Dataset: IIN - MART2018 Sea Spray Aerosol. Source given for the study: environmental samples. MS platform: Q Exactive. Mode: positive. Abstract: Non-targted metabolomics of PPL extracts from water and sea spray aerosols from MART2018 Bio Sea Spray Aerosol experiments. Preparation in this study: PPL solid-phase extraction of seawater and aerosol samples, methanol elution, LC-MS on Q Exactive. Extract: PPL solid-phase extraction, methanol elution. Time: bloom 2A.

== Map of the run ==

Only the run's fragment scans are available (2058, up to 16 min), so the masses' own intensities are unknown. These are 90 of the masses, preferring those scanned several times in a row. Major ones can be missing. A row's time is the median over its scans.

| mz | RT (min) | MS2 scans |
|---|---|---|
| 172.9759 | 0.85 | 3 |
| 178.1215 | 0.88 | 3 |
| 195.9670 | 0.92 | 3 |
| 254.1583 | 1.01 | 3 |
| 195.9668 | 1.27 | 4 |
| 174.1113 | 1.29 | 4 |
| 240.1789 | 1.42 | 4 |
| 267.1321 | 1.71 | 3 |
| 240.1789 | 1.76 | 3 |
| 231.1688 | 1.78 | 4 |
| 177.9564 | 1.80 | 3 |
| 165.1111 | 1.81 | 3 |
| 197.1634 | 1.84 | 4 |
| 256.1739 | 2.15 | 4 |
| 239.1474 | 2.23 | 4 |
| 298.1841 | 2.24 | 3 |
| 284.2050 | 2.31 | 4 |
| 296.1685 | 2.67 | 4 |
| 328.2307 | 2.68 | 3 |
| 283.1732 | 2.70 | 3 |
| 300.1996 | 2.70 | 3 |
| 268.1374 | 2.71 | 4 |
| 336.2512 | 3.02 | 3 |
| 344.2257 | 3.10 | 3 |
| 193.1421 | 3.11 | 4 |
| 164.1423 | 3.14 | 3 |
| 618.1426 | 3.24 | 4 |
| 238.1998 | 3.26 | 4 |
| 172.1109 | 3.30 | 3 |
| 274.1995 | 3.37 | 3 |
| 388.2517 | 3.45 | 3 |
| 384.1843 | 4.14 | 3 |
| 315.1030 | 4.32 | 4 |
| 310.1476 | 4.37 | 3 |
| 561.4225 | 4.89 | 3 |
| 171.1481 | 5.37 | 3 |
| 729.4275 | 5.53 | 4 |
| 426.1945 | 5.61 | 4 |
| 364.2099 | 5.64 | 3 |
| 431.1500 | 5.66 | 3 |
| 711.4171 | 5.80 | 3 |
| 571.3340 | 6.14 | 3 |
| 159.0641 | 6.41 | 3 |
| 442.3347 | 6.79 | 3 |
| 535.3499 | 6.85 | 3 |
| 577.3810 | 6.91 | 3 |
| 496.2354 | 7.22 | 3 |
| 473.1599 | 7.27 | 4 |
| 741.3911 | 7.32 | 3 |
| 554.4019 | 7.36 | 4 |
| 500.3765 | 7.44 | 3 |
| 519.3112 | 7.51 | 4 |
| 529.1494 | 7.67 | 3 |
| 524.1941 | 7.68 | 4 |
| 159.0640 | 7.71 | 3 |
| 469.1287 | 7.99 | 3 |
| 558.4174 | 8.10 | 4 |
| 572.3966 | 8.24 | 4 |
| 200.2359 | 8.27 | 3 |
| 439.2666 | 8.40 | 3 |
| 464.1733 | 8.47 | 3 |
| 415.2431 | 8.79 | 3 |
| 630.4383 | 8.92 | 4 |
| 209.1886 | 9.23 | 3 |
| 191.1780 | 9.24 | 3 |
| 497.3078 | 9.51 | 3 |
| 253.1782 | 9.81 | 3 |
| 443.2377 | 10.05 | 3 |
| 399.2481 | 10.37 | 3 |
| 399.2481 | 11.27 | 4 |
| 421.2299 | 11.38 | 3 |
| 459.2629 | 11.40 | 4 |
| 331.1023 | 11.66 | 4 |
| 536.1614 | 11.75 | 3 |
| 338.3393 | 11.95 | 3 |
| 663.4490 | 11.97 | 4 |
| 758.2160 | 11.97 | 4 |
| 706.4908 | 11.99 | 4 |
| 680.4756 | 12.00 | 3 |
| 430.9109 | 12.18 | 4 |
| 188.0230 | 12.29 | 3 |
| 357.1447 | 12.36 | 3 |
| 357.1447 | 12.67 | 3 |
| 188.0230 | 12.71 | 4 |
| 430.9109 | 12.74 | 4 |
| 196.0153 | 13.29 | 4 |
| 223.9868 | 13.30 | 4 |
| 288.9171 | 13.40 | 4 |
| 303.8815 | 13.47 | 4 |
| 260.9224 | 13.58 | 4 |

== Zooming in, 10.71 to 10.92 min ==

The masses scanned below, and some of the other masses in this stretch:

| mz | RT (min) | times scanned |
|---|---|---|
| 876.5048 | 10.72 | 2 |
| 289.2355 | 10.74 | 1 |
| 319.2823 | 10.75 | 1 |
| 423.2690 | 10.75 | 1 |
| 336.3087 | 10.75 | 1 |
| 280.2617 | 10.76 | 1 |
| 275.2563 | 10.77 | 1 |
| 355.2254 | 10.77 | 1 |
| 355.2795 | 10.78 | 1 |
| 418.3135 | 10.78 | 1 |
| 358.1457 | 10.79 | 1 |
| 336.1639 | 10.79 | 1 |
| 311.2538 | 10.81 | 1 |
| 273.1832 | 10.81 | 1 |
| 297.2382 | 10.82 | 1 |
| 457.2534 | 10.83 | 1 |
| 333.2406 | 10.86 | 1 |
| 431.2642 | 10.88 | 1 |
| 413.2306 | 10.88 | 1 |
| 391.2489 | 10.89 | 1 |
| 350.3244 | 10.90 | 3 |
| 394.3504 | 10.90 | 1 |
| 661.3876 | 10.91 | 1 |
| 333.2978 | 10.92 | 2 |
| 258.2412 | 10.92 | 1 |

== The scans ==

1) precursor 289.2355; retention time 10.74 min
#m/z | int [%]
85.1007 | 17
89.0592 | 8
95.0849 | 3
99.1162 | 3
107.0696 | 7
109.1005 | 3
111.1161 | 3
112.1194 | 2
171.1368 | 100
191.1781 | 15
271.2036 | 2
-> Ion C16H33O4+, likely [M+H]+ of C16H32O4; structure open. Confidence 0.99. Class: Fatty Acyls.
Peaks:
191.1781: C14H23+
171.1368: C10H19O2+
107.0696: C4H11O3+
85.1007: C6H13+

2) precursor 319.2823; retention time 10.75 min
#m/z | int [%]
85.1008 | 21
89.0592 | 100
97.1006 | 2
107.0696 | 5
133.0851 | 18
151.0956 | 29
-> Tentative: Triethylene Glycol Monododecyl Ether (C18H38O4, [M+H]+), CCCCCCCCCCCCOCCOCCOCCO, or a close isomer. Chain, branch and double-bond positions are not determined.
Peaks:
151.0956: C6H15O4+
107.0696: C4H11O3+
97.1006: C7H13+
85.1008: C6H13+

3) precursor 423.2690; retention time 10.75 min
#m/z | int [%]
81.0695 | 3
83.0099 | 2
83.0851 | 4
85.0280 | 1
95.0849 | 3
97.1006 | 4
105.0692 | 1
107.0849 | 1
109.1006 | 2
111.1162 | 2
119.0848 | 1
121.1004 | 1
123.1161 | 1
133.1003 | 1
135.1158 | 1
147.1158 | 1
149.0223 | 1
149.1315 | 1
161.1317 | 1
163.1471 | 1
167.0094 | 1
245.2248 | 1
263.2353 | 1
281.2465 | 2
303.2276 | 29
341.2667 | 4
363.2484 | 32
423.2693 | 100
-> Ion C22H40NaO6+, likely [M+Na]+ of C22H40O6; structure open. Confidence 0.97.
Peaks:
423.2693: precursor
363.2484: C20H36NaO4+
341.2667: C20H37O4+
303.2276: C18H32NaO2+
281.2465: C18H33O2+
263.2353: C18H31O+
245.2248: C18H29+
161.1317: C12H17+
149.0223: C8H5O3+
133.1003: C10H13+
121.1004: C9H13+
111.1162: C8H15+
109.1006: C8H13+
107.0849: C8H11+
97.1006: C7H13+
95.0849: C7H11+
83.0851: C6H11+
83.0099: C2H4NaO2+
81.0695: C6H9+

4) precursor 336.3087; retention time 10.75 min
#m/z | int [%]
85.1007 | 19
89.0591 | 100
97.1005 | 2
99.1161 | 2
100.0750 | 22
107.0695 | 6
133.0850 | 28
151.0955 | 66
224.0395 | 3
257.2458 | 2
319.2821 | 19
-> Elutes with scan 2, and the two masses fit one molecule, C18H38O4, as [M+H]+ there and [M+NH4]+ here. The ion is then C18H42NO4+.
Peaks:
319.2821: C18H39O4+
151.0955: C6H15O4+
107.0695: C4H11O3+
85.1007: C6H13+

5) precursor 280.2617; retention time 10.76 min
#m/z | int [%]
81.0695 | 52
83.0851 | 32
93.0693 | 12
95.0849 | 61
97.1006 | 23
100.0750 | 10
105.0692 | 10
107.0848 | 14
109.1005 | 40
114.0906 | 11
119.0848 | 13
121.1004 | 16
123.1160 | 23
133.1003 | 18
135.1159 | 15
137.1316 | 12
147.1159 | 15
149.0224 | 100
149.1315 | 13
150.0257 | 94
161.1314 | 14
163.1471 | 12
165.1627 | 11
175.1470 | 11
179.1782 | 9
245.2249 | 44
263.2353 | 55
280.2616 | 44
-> Composition C18H34NO+; not identified further. Confidence 0.97. Class: Fatty Acyls.
Peaks:
280.2616: precursor
263.2353: C18H31O+
245.2249: C18H29+
179.1782: C13H23+
165.1627: C12H21+
163.1471: C12H19+
149.1315: C11H17+
147.1159: C11H15+
137.1316: C10H17+
135.1159: C10H15+
133.1003: C10H13+
123.1160: C9H15+
121.1004: C9H13+
119.0848: C9H11+
114.0906: C6H12NO+
109.1005: C8H13+
107.0848: C8H11+
105.0692: C8H9+
100.0750: C5H10NO+
97.1006: C7H13+
95.0849: C7H11+
93.0693: C7H9+
83.0851: C6H11+
81.0695: C6H9+

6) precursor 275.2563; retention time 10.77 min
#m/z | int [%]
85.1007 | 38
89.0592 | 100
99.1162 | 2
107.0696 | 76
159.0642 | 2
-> [M+H]+ of C16H34O3; probably 2-(2-dodecoxyethoxy)ethanol, CCCCCCCCCCCCOCCOCCO or a near isomer. Confidence 0.76. Class: Organooxygen compounds.
Peaks:
107.0696: C4H11O3+
85.1007: C6H13+

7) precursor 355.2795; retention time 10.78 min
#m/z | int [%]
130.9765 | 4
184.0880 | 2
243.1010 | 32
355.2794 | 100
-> Composition C19H40NaO4+; not identified further. This ion alone may not settle the call.

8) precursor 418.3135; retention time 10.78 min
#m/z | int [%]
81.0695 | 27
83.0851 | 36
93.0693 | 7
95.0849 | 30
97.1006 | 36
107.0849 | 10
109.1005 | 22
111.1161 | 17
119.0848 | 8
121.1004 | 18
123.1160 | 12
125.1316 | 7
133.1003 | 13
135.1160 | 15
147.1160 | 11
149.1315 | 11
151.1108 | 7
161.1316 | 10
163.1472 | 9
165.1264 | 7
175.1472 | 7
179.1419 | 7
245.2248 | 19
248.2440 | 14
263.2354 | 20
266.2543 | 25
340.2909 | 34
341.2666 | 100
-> Appears at about the same time as scan 3, and the two masses fit one molecule, C22H40O6, as [M+Na]+ there and [M+NH4]+ here. So this ion is probably C22H44NO6+.
Peaks:
341.2666: C20H37O4+
179.1419: C12H19O+
175.1472: C13H19+
165.1264: C11H17O+
163.1472: C12H19+
161.1316: C12H17+
151.1108: C10H15O+
149.1315: C11H17+
147.1160: C11H15+
135.1160: C10H15+
133.1003: C10H13+
125.1316: C9H17+
123.1160: C9H15+
121.1004: C9H13+
119.0848: C9H11+
111.1161: C8H15+
109.1005: C8H13+
107.0849: C8H11+
97.1006: C7H13+
95.0849: C7H11+
93.0693: C7H9+
83.0851: C6H11+
81.0695: C6H9+

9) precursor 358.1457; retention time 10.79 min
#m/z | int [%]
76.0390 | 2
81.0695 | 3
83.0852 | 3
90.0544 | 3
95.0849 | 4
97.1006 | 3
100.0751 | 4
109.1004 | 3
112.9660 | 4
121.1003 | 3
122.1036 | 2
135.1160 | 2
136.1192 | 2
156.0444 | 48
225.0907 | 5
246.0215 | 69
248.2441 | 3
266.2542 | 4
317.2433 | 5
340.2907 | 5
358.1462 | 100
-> Ion formula probably C15H29NNaO3S2+. Confidence 0.70.
Peaks:
358.1462: precursor
246.0215: C7H13NNaO3S2+
225.0907: C10H18NaO2S+
156.0444: C5H11NNaOS+
121.1003: C9H13+
112.9660: C2H2NaO2S+
100.0751: C5H10NO+
95.0849: C7H11+
90.0544: C3H8NO2+
83.0852: C6H11+
81.0695: C6H9+

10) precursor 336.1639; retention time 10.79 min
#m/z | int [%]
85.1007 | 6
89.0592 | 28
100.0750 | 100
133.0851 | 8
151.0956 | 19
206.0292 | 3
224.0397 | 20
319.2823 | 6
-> By mass alone: 151.0956 C6H15O4+, 133.0851 C6H13O3+, 100.0750 C5H10NO+, 89.0592 C4H9O2+, 85.1007 C6H13+. Tentative formulas, best first: C14H26NO8+, score 0.13; C15H30NO3S2+, score 0.12. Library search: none.

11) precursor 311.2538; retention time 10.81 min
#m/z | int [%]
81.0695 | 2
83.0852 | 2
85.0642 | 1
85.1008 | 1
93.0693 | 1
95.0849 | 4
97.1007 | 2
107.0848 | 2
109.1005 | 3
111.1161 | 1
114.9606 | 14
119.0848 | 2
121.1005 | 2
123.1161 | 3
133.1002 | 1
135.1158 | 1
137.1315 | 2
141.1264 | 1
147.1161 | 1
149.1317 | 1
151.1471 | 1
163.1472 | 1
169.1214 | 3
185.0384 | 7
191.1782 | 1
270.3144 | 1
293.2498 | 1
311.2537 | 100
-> By mass alone: 111.1161 C8H15+, 109.1005 C8H13+, 107.0848 C8H11+, 97.1007 C7H13+, 95.0849 C7H11+, 93.0693 C7H9+, 85.1008 C6H13+, 85.0642 C5H9O+, 83.0852 C6H11+, 81.0695 C6H9+. Formula: undetermined. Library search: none.

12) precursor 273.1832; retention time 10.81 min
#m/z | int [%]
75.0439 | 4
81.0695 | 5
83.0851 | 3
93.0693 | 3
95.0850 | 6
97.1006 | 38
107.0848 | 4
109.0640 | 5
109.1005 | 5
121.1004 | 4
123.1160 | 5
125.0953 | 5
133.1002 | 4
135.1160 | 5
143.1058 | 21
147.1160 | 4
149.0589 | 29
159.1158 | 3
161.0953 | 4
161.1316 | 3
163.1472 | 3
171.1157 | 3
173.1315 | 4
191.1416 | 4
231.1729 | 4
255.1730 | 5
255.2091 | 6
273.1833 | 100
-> Composition C18H25O2+; not identified further. Confidence 0.99.
Peaks:
273.1833: precursor
255.1730: C18H23O+
231.1729: C16H23O+
191.1416: C13H19O+
173.1315: C13H17+
171.1157: C13H15+
163.1472: C12H19+
161.1316: C12H17+
161.0953: C11H13O+
159.1158: C12H15+
149.0589: C9H9O2+
147.1160: C11H15+
143.1058: C8H15O2+
135.1160: C10H15+
133.1002: C10H13+
125.0953: C8H13O+
123.1160: C9H15+
121.1004: C9H13+
109.1005: C8H13+
109.0640: C7H9O+
107.0848: C8H11+
97.1006: C7H13+
95.0850: C7H11+
93.0693: C7H9+
83.0851: C6H11+
81.0695: C6H9+
75.0439: C3H7O2+

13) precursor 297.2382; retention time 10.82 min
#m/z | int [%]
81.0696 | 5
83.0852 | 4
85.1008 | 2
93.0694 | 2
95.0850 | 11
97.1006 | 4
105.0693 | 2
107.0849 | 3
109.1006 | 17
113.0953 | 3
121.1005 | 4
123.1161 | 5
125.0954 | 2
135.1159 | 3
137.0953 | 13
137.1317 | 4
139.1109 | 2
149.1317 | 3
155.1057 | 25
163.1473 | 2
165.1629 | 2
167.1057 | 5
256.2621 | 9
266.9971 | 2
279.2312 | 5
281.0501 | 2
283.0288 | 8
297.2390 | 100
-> Comes out with scan 6, and together they fit one molecule, C16H34O3, as [M+H]+ there and [M+Na]+ here. So this ion is probably C16H34NaO3+.
Peaks:
297.2390: precursor
163.1473: C12H19+
149.1317: C11H17+
139.1109: C9H15O+
137.1317: C10H17+
135.1159: C10H15+
125.0954: C8H13O+
123.1161: C9H15+
121.1005: C9H13+
113.0953: C7H13O+
109.1006: C8H13+
107.0849: C8H11+
97.1006: C7H13+
95.0850: C7H11+
93.0694: C7H9+
85.1008: C6H13+
83.0852: C6H11+
81.0696: C6H9+

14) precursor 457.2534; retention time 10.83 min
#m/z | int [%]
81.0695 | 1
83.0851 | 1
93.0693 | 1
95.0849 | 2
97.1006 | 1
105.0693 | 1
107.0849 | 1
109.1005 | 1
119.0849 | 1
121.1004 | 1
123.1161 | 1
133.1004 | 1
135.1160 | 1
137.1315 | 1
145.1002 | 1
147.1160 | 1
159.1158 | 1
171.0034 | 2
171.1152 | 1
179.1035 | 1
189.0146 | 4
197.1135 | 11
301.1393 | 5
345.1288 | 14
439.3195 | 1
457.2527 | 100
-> Ion C25H38NaO6+, likely [M+Na]+ of C25H38O6; structure open. Confidence 0.94. Class: Benzene and substituted derivatives.
Peaks:
457.2527: precursor
345.1288: C17H22NaO6+
301.1393: C16H22NaO4+
197.1135: C9H18NaO3+
189.0146: C8H6NaO4+
179.1035: C9H16NaO2+
159.1158: C12H15+
147.1160: C11H15+
145.1002: C11H13+
137.1315: C10H17+
135.1160: C10H15+
133.1004: C10H13+
123.1161: C9H15+
121.1004: C9H13+
119.0849: C9H11+
109.1005: C8H13+
107.0849: C8H11+
97.1006: C7H13+
95.0849: C7H11+
93.0693: C7H9+
83.0851: C6H11+
81.0695: C6H9+

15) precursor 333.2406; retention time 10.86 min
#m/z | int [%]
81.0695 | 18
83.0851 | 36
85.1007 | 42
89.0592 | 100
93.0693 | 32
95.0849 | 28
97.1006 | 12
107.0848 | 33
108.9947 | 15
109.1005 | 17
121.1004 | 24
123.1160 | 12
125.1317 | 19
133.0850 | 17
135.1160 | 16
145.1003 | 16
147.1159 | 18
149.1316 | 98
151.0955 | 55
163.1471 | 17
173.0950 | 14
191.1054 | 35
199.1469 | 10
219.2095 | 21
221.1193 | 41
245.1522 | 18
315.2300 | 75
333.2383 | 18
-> Composition C21H33O3+; not identified further. Confidence 0.99.
Peaks:
333.2383: precursor
315.2300: C21H31O2+
245.1522: C16H21O2+
219.2095: C16H27+
199.1469: C15H19+
191.1054: C12H15O2+
173.0950: C12H13O+
163.1471: C12H19+
149.1316: C11H17+
147.1159: C11H15+
145.1003: C11H13+
135.1160: C10H15+
125.1317: C9H17+
123.1160: C9H15+
121.1004: C9H13+
109.1005: C8H13+
107.0848: C8H11+
97.1006: C7H13+
95.0849: C7H11+
93.0693: C7H9+
85.1007: C6H13+
83.0851: C6H11+
81.0695: C6H9+

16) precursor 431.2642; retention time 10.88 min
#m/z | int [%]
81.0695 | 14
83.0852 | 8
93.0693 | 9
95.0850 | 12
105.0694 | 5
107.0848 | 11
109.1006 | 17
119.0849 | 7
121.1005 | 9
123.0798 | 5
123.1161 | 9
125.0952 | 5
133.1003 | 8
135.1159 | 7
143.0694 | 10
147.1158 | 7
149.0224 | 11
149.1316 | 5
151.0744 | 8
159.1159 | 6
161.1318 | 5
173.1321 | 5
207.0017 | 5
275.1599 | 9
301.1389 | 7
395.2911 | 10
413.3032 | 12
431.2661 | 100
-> By mass alone: 161.1318 C12H17+, 159.1159 C12H15+, 151.0744 C9H11O2+, 149.1316 C11H17+, 147.1158 C11H15+, 143.0694 C7H11O3+, 135.1159 C10H15+, 133.1003 C10H13+, 125.0952 C8H13O+, 123.1161 C9H15+, 123.0798 C8H11O+, 121.1005 C9H13+, 119.0849 C9H11+, 109.1006 C8H13+, 107.0848 C8H11+, 105.0694 C8H9+, 95.0850 C7H11+, 93.0693 C7H9+, 83.0852 C6H11+, 81.0695 C6H9+. Formula: undetermined. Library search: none.

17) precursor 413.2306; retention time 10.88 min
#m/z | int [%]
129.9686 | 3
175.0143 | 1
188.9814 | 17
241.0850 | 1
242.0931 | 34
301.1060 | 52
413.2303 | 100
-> Ion C20H38NaO5S+, likely [M+Na]+ of C20H38O5S; structure open. Confidence 0.73.
Peaks:
413.2303: precursor
301.1060: C12H22NaO5S+
188.9814: C4H6NaO5S+
Candidates for C20H38O5S [M+Na]+, with the chance of each:
CCCCC(CC)COC(=O)CS(=O)CC(=O)OCC(CC)CCCC (in silico): 11%
other: 89%

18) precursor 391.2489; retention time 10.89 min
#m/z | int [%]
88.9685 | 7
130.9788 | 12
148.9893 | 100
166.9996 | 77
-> Elutes with scan 17, and the two masses fit one molecule, C20H38O5S, as [M+Na]+ there and [M+H]+ here. The ion is then C20H39O5S+.
Peaks:
166.9996: C4H7O5S+
148.9893: C4H5O4S+
130.9788: C4H3O3S+
88.9685: C2HO2S+
Candidates for C20H38O5S [M+H]+, with the chance of each:
CCCCC(CC)COC(=O)CS(=O)CC(=O)OCC(CC)CCCC (in silico): 13%
bis(2-ethylhexyl) 2-hydroxysulfanylbutanedioate, CCCCC(CC)COC(=O)CC(SO)C(=O)OCC(CC)CCCC: 4%
other: 83%

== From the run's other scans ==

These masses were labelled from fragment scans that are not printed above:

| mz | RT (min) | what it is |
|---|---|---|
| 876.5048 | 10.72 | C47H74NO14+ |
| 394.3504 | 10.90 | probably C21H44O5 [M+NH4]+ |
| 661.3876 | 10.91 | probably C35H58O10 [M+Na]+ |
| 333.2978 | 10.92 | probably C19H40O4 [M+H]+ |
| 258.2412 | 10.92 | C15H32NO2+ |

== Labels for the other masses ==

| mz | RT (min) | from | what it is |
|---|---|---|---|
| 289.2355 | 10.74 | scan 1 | probably C16H32O4 [M+H]+ |
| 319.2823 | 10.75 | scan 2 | tentatively Triethylene Glycol Monododecyl Ether or an isomer, C18H38O4 [M+H]+, usually a lab contaminant |
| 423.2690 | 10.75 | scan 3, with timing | probably [M+Na]+ of the molecule that gives 418.3135 (C22H40O6) |
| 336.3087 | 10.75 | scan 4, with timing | probably [M+NH4]+ of the molecule that gives 319.2823 (tentatively Triethylene Glycol Monododecyl Ether or an isomer), usually a lab contaminant |
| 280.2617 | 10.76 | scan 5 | C18H34NO+ |
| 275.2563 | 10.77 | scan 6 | likely 2-(2-dodecoxyethoxy)ethanol or an isomer, C16H34O3 [M+H]+, usually a lab contaminant |
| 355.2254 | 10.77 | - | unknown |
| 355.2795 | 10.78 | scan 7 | probably C19H40NaO4+ |
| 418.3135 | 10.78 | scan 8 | probably C22H40O6 [M+NH4]+ |
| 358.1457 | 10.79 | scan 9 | tentatively C15H29NNaO3S2+ |
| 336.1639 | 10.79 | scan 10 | unknown |
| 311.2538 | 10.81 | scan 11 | unknown |
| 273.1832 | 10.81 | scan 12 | C18H25O2+ |
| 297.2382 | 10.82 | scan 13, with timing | probably [M+Na]+ of the molecule that gives 275.2563 (likely 2-(2-dodecoxyethoxy)ethanol or an isomer), usually a lab contaminant |
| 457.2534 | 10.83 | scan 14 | probably C25H38O6 [M+Na]+ |
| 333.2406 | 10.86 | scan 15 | C21H33O3+ |
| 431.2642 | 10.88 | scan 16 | unknown |
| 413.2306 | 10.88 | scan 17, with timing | probably [M+Na]+ of the molecule that gives 391.2489 (C20H38O5S) |
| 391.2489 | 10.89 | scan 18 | probably C20H38O5S [M+H]+ |
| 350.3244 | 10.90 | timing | probably [M+NH4]+ of the molecule that gives 333.2978 (C19H40O4) |

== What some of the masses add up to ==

- At 10.75 min, 2 masses probably come from one molecule, tentatively Triethylene Glycol Monododecyl Ether or an isomer (C18H38O4), usually a lab contaminant: 319.2823 [M+H]+ and 336.3087 [M+NH4]+.
- At 10.77 min, 2 masses probably come from one molecule, likely 2-(2-dodecoxyethoxy)ethanol or an isomer (C16H34O3), usually a lab contaminant: 275.2563 [M+H]+ and 297.2382 [M+Na]+.
- At 10.78 min, 2 masses probably come from one molecule, C22H40O6: 418.3135 [M+NH4]+ and 423.2690 [M+Na]+.
- At 10.89 min, 2 masses probably come from one molecule, C20H38O5S: 391.2489 [M+H]+ and 413.2306 [M+Na]+.
- At 10.92 min, 2 masses probably come from one molecule, C19H40O4: 333.2978 [M+H]+ and 350.3244 [M+NH4]+.